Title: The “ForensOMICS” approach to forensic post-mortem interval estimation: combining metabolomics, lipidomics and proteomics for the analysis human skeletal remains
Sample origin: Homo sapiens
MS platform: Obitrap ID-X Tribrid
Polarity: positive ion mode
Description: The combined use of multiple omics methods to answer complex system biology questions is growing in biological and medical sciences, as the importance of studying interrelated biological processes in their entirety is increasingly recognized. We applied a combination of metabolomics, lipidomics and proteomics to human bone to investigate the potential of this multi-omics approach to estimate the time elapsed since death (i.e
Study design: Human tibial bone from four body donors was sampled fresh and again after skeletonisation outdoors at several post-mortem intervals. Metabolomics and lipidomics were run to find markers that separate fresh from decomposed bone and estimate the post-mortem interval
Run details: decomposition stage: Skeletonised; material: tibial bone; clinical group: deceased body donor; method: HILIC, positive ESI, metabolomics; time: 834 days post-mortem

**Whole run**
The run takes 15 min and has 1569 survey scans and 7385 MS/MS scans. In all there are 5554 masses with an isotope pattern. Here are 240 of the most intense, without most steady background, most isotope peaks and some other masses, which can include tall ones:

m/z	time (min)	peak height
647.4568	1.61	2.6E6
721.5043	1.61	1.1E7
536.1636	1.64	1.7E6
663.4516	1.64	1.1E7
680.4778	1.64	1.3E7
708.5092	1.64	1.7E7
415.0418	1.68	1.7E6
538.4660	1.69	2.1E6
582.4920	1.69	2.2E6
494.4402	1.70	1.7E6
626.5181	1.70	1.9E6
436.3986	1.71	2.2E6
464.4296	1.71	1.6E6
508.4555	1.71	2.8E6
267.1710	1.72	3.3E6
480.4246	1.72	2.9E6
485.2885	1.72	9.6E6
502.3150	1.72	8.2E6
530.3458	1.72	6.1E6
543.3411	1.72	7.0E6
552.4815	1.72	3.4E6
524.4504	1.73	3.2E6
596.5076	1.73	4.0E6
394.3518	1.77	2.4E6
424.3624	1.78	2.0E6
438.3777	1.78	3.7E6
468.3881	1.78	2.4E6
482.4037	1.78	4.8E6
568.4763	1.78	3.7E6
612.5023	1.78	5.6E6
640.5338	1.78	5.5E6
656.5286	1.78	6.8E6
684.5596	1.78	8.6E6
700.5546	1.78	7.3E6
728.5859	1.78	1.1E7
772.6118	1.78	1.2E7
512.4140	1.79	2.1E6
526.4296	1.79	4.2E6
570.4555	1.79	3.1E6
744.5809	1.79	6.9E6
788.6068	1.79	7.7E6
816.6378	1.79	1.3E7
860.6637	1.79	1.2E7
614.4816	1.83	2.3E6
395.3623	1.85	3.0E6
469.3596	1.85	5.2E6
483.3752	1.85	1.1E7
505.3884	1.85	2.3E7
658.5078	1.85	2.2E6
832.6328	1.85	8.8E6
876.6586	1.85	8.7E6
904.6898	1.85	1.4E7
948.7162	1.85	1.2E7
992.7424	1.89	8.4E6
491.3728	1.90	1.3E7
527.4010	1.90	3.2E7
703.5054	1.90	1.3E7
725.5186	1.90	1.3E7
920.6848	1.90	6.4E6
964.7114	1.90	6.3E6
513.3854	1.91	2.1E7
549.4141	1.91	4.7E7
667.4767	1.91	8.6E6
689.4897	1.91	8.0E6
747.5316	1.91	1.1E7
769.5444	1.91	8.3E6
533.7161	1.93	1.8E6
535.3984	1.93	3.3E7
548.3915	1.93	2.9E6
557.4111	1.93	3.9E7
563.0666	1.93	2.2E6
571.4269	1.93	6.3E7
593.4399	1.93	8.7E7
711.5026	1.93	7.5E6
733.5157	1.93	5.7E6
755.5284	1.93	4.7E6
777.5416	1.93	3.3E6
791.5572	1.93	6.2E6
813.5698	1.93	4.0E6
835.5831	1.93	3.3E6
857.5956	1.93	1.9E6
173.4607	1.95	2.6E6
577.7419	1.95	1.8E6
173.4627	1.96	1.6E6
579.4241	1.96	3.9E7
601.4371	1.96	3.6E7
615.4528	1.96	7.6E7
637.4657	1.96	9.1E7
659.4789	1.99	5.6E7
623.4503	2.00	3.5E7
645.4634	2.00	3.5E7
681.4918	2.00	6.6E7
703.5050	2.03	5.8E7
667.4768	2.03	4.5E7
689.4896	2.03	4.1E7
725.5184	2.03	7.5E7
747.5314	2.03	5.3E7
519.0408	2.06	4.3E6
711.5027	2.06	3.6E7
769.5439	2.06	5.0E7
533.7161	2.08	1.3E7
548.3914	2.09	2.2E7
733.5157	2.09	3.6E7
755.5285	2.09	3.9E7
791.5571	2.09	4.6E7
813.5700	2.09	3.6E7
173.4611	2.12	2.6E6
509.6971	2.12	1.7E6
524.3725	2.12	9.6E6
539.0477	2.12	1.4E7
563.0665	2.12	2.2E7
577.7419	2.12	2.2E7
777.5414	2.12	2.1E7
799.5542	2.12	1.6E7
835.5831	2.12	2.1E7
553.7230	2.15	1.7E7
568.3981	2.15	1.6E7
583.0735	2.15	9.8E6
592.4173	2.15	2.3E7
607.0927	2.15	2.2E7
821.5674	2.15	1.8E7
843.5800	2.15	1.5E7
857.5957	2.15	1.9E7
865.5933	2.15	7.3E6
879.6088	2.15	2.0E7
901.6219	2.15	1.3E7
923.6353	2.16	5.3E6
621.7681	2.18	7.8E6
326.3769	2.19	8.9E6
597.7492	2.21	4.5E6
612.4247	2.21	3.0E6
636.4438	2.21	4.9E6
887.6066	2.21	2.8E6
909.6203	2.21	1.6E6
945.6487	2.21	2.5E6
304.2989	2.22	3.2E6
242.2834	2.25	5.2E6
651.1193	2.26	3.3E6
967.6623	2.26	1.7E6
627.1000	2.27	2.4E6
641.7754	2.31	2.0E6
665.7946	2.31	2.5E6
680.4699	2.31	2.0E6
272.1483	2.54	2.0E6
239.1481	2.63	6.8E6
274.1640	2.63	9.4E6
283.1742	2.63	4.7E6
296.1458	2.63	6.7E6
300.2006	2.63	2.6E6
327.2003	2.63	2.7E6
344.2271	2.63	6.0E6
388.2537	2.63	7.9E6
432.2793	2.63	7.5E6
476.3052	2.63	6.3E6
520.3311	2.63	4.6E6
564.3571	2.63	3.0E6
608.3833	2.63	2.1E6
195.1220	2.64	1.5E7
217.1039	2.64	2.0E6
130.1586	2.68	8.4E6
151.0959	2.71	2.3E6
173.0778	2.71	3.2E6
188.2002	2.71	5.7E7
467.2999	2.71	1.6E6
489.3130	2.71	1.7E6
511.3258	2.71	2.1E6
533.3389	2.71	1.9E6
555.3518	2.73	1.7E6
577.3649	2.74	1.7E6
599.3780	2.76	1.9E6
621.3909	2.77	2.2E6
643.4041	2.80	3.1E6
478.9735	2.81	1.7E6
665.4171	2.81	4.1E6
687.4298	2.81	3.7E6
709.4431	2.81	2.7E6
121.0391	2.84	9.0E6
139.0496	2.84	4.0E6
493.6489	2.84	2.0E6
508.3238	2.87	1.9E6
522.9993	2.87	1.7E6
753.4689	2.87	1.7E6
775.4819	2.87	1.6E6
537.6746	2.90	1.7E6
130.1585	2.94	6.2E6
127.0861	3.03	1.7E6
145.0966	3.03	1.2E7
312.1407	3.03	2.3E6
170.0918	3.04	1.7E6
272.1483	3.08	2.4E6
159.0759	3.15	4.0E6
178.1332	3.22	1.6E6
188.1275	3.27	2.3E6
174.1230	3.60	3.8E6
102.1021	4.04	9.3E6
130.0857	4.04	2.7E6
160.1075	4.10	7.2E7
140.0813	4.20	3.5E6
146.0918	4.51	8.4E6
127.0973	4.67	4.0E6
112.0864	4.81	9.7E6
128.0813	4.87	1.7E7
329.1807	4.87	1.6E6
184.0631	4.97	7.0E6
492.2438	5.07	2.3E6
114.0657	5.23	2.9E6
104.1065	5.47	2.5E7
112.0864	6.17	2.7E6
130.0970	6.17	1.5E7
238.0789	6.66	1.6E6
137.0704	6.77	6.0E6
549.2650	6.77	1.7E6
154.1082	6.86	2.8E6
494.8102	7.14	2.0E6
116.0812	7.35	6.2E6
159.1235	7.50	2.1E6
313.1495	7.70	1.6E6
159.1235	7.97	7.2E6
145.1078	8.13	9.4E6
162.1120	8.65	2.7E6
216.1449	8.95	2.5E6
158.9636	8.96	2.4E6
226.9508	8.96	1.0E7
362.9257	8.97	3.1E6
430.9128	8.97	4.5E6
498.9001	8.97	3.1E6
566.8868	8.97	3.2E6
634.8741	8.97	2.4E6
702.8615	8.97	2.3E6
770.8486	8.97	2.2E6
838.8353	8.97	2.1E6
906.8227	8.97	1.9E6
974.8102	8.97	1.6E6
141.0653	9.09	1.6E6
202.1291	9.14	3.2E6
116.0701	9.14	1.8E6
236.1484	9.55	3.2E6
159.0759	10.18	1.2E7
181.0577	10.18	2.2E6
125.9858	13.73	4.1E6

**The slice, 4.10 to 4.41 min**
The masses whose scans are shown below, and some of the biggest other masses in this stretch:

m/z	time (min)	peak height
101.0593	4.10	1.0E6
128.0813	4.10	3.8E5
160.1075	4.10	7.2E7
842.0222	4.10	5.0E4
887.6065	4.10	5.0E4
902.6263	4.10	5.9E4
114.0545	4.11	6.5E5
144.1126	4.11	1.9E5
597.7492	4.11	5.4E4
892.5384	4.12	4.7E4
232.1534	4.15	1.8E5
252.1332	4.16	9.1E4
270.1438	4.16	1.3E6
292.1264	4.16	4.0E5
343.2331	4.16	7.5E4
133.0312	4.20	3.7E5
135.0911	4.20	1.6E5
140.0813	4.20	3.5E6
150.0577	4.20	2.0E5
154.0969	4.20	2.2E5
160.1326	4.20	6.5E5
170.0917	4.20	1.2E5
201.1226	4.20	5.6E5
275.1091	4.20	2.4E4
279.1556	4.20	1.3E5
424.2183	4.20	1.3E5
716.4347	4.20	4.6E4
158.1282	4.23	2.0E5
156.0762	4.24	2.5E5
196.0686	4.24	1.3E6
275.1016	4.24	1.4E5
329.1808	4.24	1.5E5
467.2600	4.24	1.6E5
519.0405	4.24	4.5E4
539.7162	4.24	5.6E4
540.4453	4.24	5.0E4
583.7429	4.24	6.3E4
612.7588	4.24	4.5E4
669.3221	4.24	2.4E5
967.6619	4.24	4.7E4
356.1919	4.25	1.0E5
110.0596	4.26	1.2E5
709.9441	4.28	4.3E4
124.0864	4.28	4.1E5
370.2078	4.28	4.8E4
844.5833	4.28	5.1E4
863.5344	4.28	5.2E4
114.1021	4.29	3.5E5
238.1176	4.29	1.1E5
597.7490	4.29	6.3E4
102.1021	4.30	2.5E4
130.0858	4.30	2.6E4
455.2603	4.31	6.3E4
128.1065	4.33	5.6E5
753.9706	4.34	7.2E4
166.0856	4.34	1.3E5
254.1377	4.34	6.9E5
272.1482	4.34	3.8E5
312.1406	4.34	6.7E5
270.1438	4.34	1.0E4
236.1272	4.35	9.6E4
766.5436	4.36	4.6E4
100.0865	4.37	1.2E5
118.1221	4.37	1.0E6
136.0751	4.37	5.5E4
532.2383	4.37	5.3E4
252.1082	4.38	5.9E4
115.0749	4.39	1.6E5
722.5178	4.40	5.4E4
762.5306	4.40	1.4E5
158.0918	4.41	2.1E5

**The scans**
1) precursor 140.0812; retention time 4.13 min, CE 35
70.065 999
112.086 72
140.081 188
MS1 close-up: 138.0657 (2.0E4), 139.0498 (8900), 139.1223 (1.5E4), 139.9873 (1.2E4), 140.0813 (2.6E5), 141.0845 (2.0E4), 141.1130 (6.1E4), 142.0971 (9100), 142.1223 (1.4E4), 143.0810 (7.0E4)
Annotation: Likely formula C6H9N3O ([M+H]+, ion C6H10N3O+). Confidence 0.71.
Annotated peaks:
70.065 = C4H8N+ (loss of C2H2N2O)
112.086 = C5H10N3+ (loss of CO)
140.081 = precursor

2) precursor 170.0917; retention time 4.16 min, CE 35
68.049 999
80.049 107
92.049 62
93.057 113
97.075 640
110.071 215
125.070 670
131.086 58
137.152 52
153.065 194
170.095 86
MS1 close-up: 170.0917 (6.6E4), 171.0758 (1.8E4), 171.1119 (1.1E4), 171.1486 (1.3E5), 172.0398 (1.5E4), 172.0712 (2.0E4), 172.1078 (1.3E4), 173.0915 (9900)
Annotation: Likely formula C7H11N3O2 ([M+H]+, ion C7H12N3O2+). Confidence 0.97. Likely class: Carboxylic acids and derivatives.
Annotated peaks:
68.049 = C4H6N+
80.049 = C5H6N+ (loss of C2H6N2O2)
92.049 = C6H6N+ (loss of CH6N2O2)
93.057 = C6H7N+•
97.075 = C5H9N2+ (loss of C2H3NO2)
110.071 = C5H8N3+ (loss of C2H4O2)
125.070 = C6H9N2O+ (loss of CH3NO)
153.065 = C7H9N2O2+ (loss of NH3)

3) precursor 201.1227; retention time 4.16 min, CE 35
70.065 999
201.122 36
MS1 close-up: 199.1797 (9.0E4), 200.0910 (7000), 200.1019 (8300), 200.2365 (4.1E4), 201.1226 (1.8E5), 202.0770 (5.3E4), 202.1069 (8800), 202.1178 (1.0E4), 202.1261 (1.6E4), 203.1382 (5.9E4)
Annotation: Ion formula C9H17N2O3+; adduct and structure open. Confidence 0.94.
Chance of each structure for C9H16N2O3 [M+H]+:
ethyl 2-(pyrrolidine-2-carbonylamino)acetate, CCOC(=O)CNC(=O)C1CCCN1 (in silico): 9%
CC(C)(NC(=O)C1CCCN1)C(=O)O: 4%
other: 87%
Annotated peaks:
70.065 = C4H8N+
201.122 = precursor

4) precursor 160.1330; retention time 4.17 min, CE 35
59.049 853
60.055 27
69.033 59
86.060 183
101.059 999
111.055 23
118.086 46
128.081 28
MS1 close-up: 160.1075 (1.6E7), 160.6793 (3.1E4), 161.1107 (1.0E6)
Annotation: Ion formula C8H18NO2+; adduct and structure open. Possibly formed in the source. Confidence 1.00.
Annotated peaks:
59.049 = C3H7O+
69.033 = C4H5O+
86.060 = C4H8NO+ (loss of C4H10O)
101.059 = C5H9O2+ (loss of C3H9N)
118.086 = C5H12NO2+ (loss of C3H6)

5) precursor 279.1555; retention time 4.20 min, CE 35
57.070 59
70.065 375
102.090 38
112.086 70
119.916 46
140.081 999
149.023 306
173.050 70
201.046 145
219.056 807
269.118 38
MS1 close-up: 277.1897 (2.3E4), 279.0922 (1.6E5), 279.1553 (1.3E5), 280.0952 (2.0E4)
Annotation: Elutes with scan 1, and together they fit one molecule, C6H9N3O, as [M+H]+ there and [2M+H]+ here. Going by this scan only: The ion at 140.081 would be the monomer if this is a proton-bound dimer. The spectrum may be mixed.

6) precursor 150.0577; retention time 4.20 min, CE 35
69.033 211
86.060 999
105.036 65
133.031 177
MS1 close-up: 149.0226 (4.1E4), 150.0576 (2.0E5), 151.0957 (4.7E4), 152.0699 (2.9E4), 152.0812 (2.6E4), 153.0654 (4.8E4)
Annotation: Likely formula C5H11NO2S ([M+H]+, ion C5H12NO2S+). Confidence 0.96.
Chance of each structure for C5H11NO2S [M+H]+:
4-methylsulfinylbutanamide, CS(=O)CCCC(N)=O: 11%
other: 89%
Annotated peaks:
69.033 = C4H5O+
86.060 = C4H8NO+ (loss of CH4OS)
105.036 = C4H9OS+ (loss of CH3NO)
133.031 = C5H9O2S+ (loss of NH3)

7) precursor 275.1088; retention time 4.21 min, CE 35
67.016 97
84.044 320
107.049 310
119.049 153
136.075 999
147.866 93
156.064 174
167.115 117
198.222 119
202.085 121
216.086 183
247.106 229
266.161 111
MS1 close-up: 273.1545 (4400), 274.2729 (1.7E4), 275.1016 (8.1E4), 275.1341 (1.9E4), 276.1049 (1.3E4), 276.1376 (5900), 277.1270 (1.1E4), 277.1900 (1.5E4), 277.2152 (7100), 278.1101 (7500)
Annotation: No annotation. The spectrum may be mixed.

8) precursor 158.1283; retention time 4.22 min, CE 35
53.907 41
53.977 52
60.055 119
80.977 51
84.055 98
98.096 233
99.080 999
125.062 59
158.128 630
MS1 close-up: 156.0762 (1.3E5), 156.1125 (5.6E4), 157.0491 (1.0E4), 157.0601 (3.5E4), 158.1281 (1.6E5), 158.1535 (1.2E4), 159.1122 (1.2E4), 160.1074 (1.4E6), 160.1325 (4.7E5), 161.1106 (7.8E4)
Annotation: Likely formula C7H15N3O ([M+H]+, ion C7H16N3O+). Confidence 0.93.
Chance of each structure for C7H15N3O [M+H]+:
2-(5-oxohexyl)guanidine, CC(=O)CCCCN=C(N)N: 45%
other: 55%
Annotated peaks:
84.055 = C3H6N3+ (loss of C4H10O)
98.096 = C6H12N+ (loss of CH4N2O)
99.080 = C6H11O+ (loss of CH5N3)
158.128 = precursor

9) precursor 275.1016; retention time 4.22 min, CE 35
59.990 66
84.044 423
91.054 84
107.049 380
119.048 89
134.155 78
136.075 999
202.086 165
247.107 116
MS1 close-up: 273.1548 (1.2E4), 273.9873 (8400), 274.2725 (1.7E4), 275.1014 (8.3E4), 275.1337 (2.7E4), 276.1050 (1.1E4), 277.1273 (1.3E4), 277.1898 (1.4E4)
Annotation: Tentative composition C14H15N2O4+. Confidence 0.81.
Annotated peaks:
84.044 = C4H6NO+
91.054 = C7H7+
107.049 = C7H7O+
119.048 = C8H7O+
136.075 = C8H10NO+
202.086 = C12H12NO2+ (loss of C2H3NO2)
247.107 = C13H15N2O3+ (loss of CO)

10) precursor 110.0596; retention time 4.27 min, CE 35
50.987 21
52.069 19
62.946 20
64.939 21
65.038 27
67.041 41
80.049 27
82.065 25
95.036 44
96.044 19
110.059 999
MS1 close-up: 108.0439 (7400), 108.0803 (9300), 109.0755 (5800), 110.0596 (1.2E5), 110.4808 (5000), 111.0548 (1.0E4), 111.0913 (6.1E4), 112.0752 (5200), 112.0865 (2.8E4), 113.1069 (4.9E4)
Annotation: Likely formula C6H7NO ([M+H]+, ion C6H8NO+). Confidence 0.95.
Chance of each structure for C6H7NO [M+H]+:
1-Methyl-2-pyridone, Cn1ccccc1=O: 46%
Cn1cccc1C=O: 10%
2-methoxypyridine, COc1ccccn1: 7%
other: 37%
Annotated peaks:
65.038 = C5H5+ (loss of CH3NO)
80.049 = C5H6N+ (loss of CH2O)
82.065 = C5H8N+ (loss of CO)
95.036 = C5H5NO+•
96.044 = C5H6NO+ (loss of CH2)
110.059 = precursor

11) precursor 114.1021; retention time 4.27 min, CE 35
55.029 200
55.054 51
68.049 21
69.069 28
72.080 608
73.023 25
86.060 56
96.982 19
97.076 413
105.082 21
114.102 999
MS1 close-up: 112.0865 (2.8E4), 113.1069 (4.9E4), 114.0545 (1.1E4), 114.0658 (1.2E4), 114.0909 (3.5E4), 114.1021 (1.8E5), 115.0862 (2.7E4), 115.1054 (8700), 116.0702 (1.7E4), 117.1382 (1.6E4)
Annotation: Likely formula C5H11N3 ([M+H]+, ion C5H12N3+). Confidence 0.95.
Chance of each structure for C5H11N3 [M+H]+:
2-but-3-enylguanidine, C=CCCN=C(N)N: 5%
pyrrolidine-1-carboximidamide, N=C(N)N1CCCC1: 5%
4,5,6,7-tetrahydro-1H-1,3-diazepin-2-amine, NC1=NCCCCN1: 3%
other: 87%
Annotated peaks:
55.029 = C2H3N2+ (loss of C3H9N)
55.054 = C4H7+ (loss of CH5N3)
72.080 = C4H10N+ (loss of CH2N2)
97.076 = C5H9N2+ (loss of NH3)
114.102 = precursor

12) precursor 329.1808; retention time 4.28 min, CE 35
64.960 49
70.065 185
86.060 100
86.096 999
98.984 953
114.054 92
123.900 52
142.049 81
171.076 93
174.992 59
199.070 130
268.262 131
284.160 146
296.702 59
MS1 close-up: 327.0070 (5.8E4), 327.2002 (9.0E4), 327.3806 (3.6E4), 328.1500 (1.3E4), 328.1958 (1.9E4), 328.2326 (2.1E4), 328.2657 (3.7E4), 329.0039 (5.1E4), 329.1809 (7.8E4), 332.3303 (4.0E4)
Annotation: Tentative composition C14H25N4O5+. Another ion of the same compound would help confirm this. Confidence 0.83.
Annotated peaks:
70.065 = C4H8N+
86.060 = C4H8NO+
86.096 = C5H12N+
114.054 = C5H8NO2+
142.049 = C6H8NO3+
171.076 = C7H11N2O3+
199.070 = C8H11N2O4+
284.160 = C13H22N3O4+ (loss of CH3NO)

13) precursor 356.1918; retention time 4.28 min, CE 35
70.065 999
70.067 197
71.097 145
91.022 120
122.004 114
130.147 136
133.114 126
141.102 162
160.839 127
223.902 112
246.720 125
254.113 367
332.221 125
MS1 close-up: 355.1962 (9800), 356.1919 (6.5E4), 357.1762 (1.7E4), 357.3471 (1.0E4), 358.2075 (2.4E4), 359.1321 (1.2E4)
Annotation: No confident match or formula.

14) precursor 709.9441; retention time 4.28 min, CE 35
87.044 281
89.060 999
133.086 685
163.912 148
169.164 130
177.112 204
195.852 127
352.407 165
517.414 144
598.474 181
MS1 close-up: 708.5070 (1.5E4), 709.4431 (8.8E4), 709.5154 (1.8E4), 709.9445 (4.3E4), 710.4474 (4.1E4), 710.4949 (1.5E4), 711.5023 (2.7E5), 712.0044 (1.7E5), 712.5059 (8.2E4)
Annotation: Unknown. The spectrum may be mixed.

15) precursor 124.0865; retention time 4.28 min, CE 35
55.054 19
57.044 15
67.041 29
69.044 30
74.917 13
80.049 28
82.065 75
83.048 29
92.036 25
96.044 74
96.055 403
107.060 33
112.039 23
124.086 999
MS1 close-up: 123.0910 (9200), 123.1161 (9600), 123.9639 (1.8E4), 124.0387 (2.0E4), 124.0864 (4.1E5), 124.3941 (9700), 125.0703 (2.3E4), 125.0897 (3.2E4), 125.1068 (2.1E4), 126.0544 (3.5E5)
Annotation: Ion formula C6H10N3+; adduct and structure open. Confidence 1.00.
Annotated peaks:
55.054 = C4H7+ (loss of C2H3N3)
69.044 = C3H5N2+ (loss of C3H5N)
80.049 = C5H6N+ (loss of CH4N2)
82.065 = C5H8N+ (loss of CH2N2)
96.055 = C4H6N3+ (loss of C2H4)
107.060 = C6H7N2+ (loss of NH3)
124.086 = precursor

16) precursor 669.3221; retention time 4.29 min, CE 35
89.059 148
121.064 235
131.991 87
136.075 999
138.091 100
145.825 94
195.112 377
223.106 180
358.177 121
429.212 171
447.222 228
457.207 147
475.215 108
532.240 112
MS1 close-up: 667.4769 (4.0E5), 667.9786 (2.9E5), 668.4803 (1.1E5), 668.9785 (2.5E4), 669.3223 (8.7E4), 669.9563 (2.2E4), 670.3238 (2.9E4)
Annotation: Tentative composition C33H45N6O9+. Confidence 0.61.
Chance of each structure for C33H44N6O9 [M+H]+:
CC(C)CC(NC(=O)C1CCC(=O)N1)C(=O)NC(CO)C(=O)NC(Cc1ccc(O)cc1)C(=O)NCC(=O)NCCc1ccc(O)cc1 (in silico): 15%
other: 85%
Annotated peaks:
121.064 = C8H9O+
136.075 = C8H10NO+
138.091 = C8H12NO+
195.112 = C10H15N2O2+
223.106 = C11H15N2O3+
429.212 = C22H29N4O5+
447.222 = C22H31N4O6+
475.215 = C23H31N4O7+
532.240 = C30H34N3O6+

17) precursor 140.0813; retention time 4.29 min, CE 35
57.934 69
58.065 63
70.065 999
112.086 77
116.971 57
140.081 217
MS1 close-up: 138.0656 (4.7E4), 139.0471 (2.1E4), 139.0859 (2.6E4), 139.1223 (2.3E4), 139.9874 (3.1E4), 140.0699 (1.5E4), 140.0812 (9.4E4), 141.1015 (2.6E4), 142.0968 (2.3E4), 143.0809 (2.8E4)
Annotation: Likely formula C6H9N3O ([M+H]+, ion C6H10N3O+). Confidence 0.70.
Annotated peaks:
58.065 = C3H8N+ (loss of C3H2N2O)
70.065 = C4H8N+ (loss of C2H2N2O)
112.086 = C5H10N3+ (loss of CO)
140.081 = precursor

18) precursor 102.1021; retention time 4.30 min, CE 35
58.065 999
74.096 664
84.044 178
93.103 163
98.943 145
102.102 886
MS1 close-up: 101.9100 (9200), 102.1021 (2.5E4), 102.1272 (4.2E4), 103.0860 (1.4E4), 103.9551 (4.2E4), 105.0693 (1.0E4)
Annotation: Likely formula C4H11N3 ([M+H]+, ion C4H12N3+). The spectrum may be mixed.

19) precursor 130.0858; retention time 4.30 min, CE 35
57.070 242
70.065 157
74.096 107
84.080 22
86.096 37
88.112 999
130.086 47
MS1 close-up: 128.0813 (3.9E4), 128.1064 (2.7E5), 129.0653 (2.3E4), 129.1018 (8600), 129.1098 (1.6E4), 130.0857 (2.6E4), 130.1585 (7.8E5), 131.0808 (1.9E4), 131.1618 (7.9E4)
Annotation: Likely formula C6H11NO2 ([M+H]+, ion C6H12NO2+). The spectrum may be mixed.

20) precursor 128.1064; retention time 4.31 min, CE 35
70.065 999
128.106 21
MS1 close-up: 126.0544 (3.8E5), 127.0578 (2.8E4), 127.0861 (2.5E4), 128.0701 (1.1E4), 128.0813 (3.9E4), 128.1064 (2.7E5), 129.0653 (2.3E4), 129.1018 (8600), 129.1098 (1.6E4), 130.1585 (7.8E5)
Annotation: Likely formula C7H13NO ([M+H]+, ion C7H14NO+). Confidence 0.97.
Chance of each structure for C7H13NO [M+H]+:
1-[(2R)-Pyrrolidin-2-yl]propan-2-one, CC(=O)CC1CCCN1: 20%
other: 80%
Annotated peaks:
70.065 = C4H8N+ (loss of C3H6O)
128.106 = precursor

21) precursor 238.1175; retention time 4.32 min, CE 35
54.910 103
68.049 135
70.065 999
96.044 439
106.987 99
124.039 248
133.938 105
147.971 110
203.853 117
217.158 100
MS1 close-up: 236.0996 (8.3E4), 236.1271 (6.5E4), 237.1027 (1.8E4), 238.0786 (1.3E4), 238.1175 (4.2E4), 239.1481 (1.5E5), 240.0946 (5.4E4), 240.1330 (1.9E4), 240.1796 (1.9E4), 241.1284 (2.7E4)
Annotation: Likely formula C11H15N3O3 ([M+H]+, ion C11H16N3O3+). Confidence 0.94. Likely class: Carboxylic acids and derivatives.
Annotated peaks:
68.049 = C4H6N+
70.065 = C4H8N+
96.044 = C5H6NO+
124.039 = C6H6NO2+

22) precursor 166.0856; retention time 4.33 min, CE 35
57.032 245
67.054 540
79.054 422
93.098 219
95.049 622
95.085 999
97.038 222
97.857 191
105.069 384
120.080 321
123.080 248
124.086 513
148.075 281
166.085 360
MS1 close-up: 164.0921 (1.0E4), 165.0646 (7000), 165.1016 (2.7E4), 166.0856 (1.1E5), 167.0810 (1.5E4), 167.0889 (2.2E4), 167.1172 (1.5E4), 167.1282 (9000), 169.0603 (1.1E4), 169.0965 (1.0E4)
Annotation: Ion formula C9H12NO2+; adduct and structure open. Confidence 1.00.
Annotated peaks:
67.054 = C5H7+ (loss of C4H5NO2)
79.054 = C6H7+ (loss of C3H5NO2)
95.049 = C6H7O+ (loss of C3H5NO)
95.085 = C7H11+ (loss of C2HNO2)
105.069 = C8H9+ (loss of CH3NO2)
120.080 = C8H10N+ (loss of CH2O2)
123.080 = C8H11O+ (loss of HNCO)
148.075 = C9H10NO+ (loss of H2O)
166.085 = precursor

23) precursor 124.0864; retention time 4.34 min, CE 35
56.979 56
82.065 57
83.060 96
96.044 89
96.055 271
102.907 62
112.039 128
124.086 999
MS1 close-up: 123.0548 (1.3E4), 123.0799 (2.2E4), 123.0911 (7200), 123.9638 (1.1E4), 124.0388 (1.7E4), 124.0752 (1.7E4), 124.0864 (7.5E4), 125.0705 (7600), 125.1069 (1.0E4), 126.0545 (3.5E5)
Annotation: Ion formula C6H10N3+; adduct and structure open. This scan alone may not settle the call. Confidence 0.96.
Annotated peaks:
82.065 = C5H8N+ (loss of CH2N2)
83.060 = C4H7N2+ (loss of C2H3N)
96.055 = C4H6N3+ (loss of C2H4)
124.086 = precursor

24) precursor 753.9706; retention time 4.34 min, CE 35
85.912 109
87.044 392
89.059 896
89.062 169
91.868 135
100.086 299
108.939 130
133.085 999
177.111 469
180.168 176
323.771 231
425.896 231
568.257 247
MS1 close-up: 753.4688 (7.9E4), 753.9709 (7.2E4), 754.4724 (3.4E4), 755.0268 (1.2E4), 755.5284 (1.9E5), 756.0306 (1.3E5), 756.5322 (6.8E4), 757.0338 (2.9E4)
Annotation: No annotation. The spectrum may be mixed.

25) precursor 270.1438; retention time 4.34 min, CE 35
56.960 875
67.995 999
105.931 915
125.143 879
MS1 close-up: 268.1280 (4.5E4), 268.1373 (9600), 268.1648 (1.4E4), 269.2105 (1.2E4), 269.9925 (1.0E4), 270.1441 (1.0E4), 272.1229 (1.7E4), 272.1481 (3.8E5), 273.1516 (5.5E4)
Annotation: Tentative composition C12H20N3O4+. This scan alone may not settle the call. Some main peaks are unassigned, so the spectrum may be mixed.

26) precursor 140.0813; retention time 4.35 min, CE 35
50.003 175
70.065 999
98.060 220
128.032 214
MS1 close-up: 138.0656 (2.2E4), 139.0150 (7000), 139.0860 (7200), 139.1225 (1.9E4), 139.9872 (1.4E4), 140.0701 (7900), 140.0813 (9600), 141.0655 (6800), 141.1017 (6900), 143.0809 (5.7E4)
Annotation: Likely formula C6H9N3O ([M+H]+, ion C6H10N3O+). Confidence 0.80. The spectrum may be mixed.
Annotated peaks:
50.003 = C3N+ (loss of C3H10N2O)
70.065 = C4H8N+ (loss of C2H2N2O)
98.060 = C5H8NO+ (loss of CH2N2)

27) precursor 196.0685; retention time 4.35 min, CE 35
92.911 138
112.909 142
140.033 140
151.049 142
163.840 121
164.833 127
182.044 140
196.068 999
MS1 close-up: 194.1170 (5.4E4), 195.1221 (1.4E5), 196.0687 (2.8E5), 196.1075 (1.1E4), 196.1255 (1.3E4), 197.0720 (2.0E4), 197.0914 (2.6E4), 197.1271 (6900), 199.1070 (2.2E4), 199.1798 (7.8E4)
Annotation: Ion formula C6H11N3NaO3+; adduct and structure open. Another ion of the same compound would help confirm this.

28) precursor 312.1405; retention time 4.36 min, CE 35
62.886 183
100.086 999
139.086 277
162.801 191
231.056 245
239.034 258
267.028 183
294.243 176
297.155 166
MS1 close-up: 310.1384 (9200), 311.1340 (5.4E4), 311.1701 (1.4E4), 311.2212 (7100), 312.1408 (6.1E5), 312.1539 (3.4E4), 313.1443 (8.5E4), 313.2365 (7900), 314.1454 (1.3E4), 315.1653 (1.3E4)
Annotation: Not annotated.

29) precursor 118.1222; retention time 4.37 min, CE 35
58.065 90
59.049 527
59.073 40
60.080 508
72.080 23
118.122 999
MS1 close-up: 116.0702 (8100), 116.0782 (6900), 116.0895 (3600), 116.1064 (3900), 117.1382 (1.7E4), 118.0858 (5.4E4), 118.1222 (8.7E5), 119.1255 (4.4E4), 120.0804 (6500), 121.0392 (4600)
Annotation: Ion formula C6H16NO+; adduct and structure open. Confidence 1.00.
Annotated peaks:
58.065 = C3H8N+ (loss of C3H8O)
59.049 = C3H7O+ (loss of C3H9N)
60.080 = C3H10N+ (loss of C3H6O)
72.080 = C4H10N+ (loss of C2H6O)
118.122 = precursor

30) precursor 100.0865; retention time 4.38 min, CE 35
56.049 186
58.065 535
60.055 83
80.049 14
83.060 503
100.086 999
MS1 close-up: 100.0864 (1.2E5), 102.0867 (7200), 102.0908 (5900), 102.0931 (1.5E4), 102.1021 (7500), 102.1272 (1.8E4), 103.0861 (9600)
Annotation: Ion formula C4H10N3+; adduct and structure open. Confidence 1.00.
Annotated peaks:
56.049 = C3H6N+ (loss of CH4N2)
58.065 = C3H8N+ (loss of CH2N2)
83.060 = C4H7N2+ (loss of NH3)
100.086 = precursor

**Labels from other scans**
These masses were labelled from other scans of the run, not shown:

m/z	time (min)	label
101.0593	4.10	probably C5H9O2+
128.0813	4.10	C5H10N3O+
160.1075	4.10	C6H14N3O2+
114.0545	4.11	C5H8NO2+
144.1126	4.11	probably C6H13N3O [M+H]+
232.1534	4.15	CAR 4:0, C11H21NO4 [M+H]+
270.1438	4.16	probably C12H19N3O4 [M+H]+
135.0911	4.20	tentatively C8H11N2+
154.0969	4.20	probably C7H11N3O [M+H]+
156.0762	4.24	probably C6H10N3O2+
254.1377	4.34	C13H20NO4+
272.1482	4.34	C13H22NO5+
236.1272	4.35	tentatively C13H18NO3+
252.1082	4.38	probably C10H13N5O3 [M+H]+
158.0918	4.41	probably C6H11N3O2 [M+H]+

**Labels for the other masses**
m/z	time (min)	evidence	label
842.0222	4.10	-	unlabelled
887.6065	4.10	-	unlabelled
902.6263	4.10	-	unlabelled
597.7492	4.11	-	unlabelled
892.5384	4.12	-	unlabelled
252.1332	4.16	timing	probably [M+H-H2O]+ of the molecule that gives 270.1438 (C12H19N3O4)
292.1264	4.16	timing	probably [M+Na]+ of the molecule that gives 270.1438 (C12H19N3O4)
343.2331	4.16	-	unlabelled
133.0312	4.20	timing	probably [M+H-NH3]+ of the molecule that gives 150.0577 (C5H11NO2S)
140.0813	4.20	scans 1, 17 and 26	probably C6H9N3O [M+H]+
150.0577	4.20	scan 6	probably C5H11NO2S [M+H]+
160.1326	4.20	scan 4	C8H18NO2+
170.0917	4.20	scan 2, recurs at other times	probably C7H11N3O2 [M+H]+ (perhaps background, or a peak's tail)
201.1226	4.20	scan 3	C9H17N2O3+
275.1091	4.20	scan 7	unlabelled
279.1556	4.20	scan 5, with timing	probably [2M+H]+ of the molecule that gives 140.0813 (C6H9N3O)
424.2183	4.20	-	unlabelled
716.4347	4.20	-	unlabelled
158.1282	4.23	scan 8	probably C7H15N3O [M+H]+
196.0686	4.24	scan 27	probably C6H11N3NaO3+
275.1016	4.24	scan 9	tentatively C14H15N2O4+
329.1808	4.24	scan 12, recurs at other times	tentatively C14H25N4O5+ (perhaps background, or a peak's tail)
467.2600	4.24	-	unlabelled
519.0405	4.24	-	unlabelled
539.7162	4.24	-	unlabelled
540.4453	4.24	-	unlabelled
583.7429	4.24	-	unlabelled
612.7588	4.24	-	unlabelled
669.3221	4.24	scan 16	tentatively C33H45N6O9+
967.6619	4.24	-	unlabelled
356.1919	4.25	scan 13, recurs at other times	unlabelled (perhaps background, or a peak's tail)
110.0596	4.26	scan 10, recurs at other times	probably C6H7NO [M+H]+ (perhaps background, or a peak's tail)
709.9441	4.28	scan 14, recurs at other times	unlabelled (perhaps background, or a peak's tail)
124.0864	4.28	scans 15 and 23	C6H10N3+
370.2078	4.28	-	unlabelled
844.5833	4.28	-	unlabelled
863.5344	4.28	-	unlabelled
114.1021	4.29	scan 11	probably C5H11N3 [M+H]+
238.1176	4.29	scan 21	probably C11H15N3O3 [M+H]+
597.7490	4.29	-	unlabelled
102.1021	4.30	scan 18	probably C4H11N3 [M+H]+ (the spectrum may be mixed)
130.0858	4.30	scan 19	probably C6H11NO2 [M+H]+ (the spectrum may be mixed)
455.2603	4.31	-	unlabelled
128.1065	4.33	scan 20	probably C7H13NO [M+H]+
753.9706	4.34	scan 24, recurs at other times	unlabelled (perhaps background, or a peak's tail)
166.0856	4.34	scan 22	C9H12NO2+
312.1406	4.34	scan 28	unlabelled
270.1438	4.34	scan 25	tentatively C12H20N3O4+ (the spectrum may be mixed)
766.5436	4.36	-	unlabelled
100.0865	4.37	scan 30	C4H10N3+
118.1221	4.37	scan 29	C6H16NO+
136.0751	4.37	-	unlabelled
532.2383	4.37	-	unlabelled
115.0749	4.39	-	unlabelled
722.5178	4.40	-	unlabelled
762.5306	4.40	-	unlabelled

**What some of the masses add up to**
- At 4.16 min, 3 masses probably come from one molecule, C12H19N3O4: 270.1438 [M+H]+, 292.1264 [M+Na]+ and 252.1332 [M+H-H2O]+.
- At 4.20 min, 2 masses probably come from one molecule, C6H9N3O: 140.0813 [M+H]+ and 279.1556 [2M+H]+.
- At 4.20 min, 2 masses probably come from one molecule, C5H11NO2S: 150.0577 [M+H]+ and 133.0312 [M+H-NH3]+.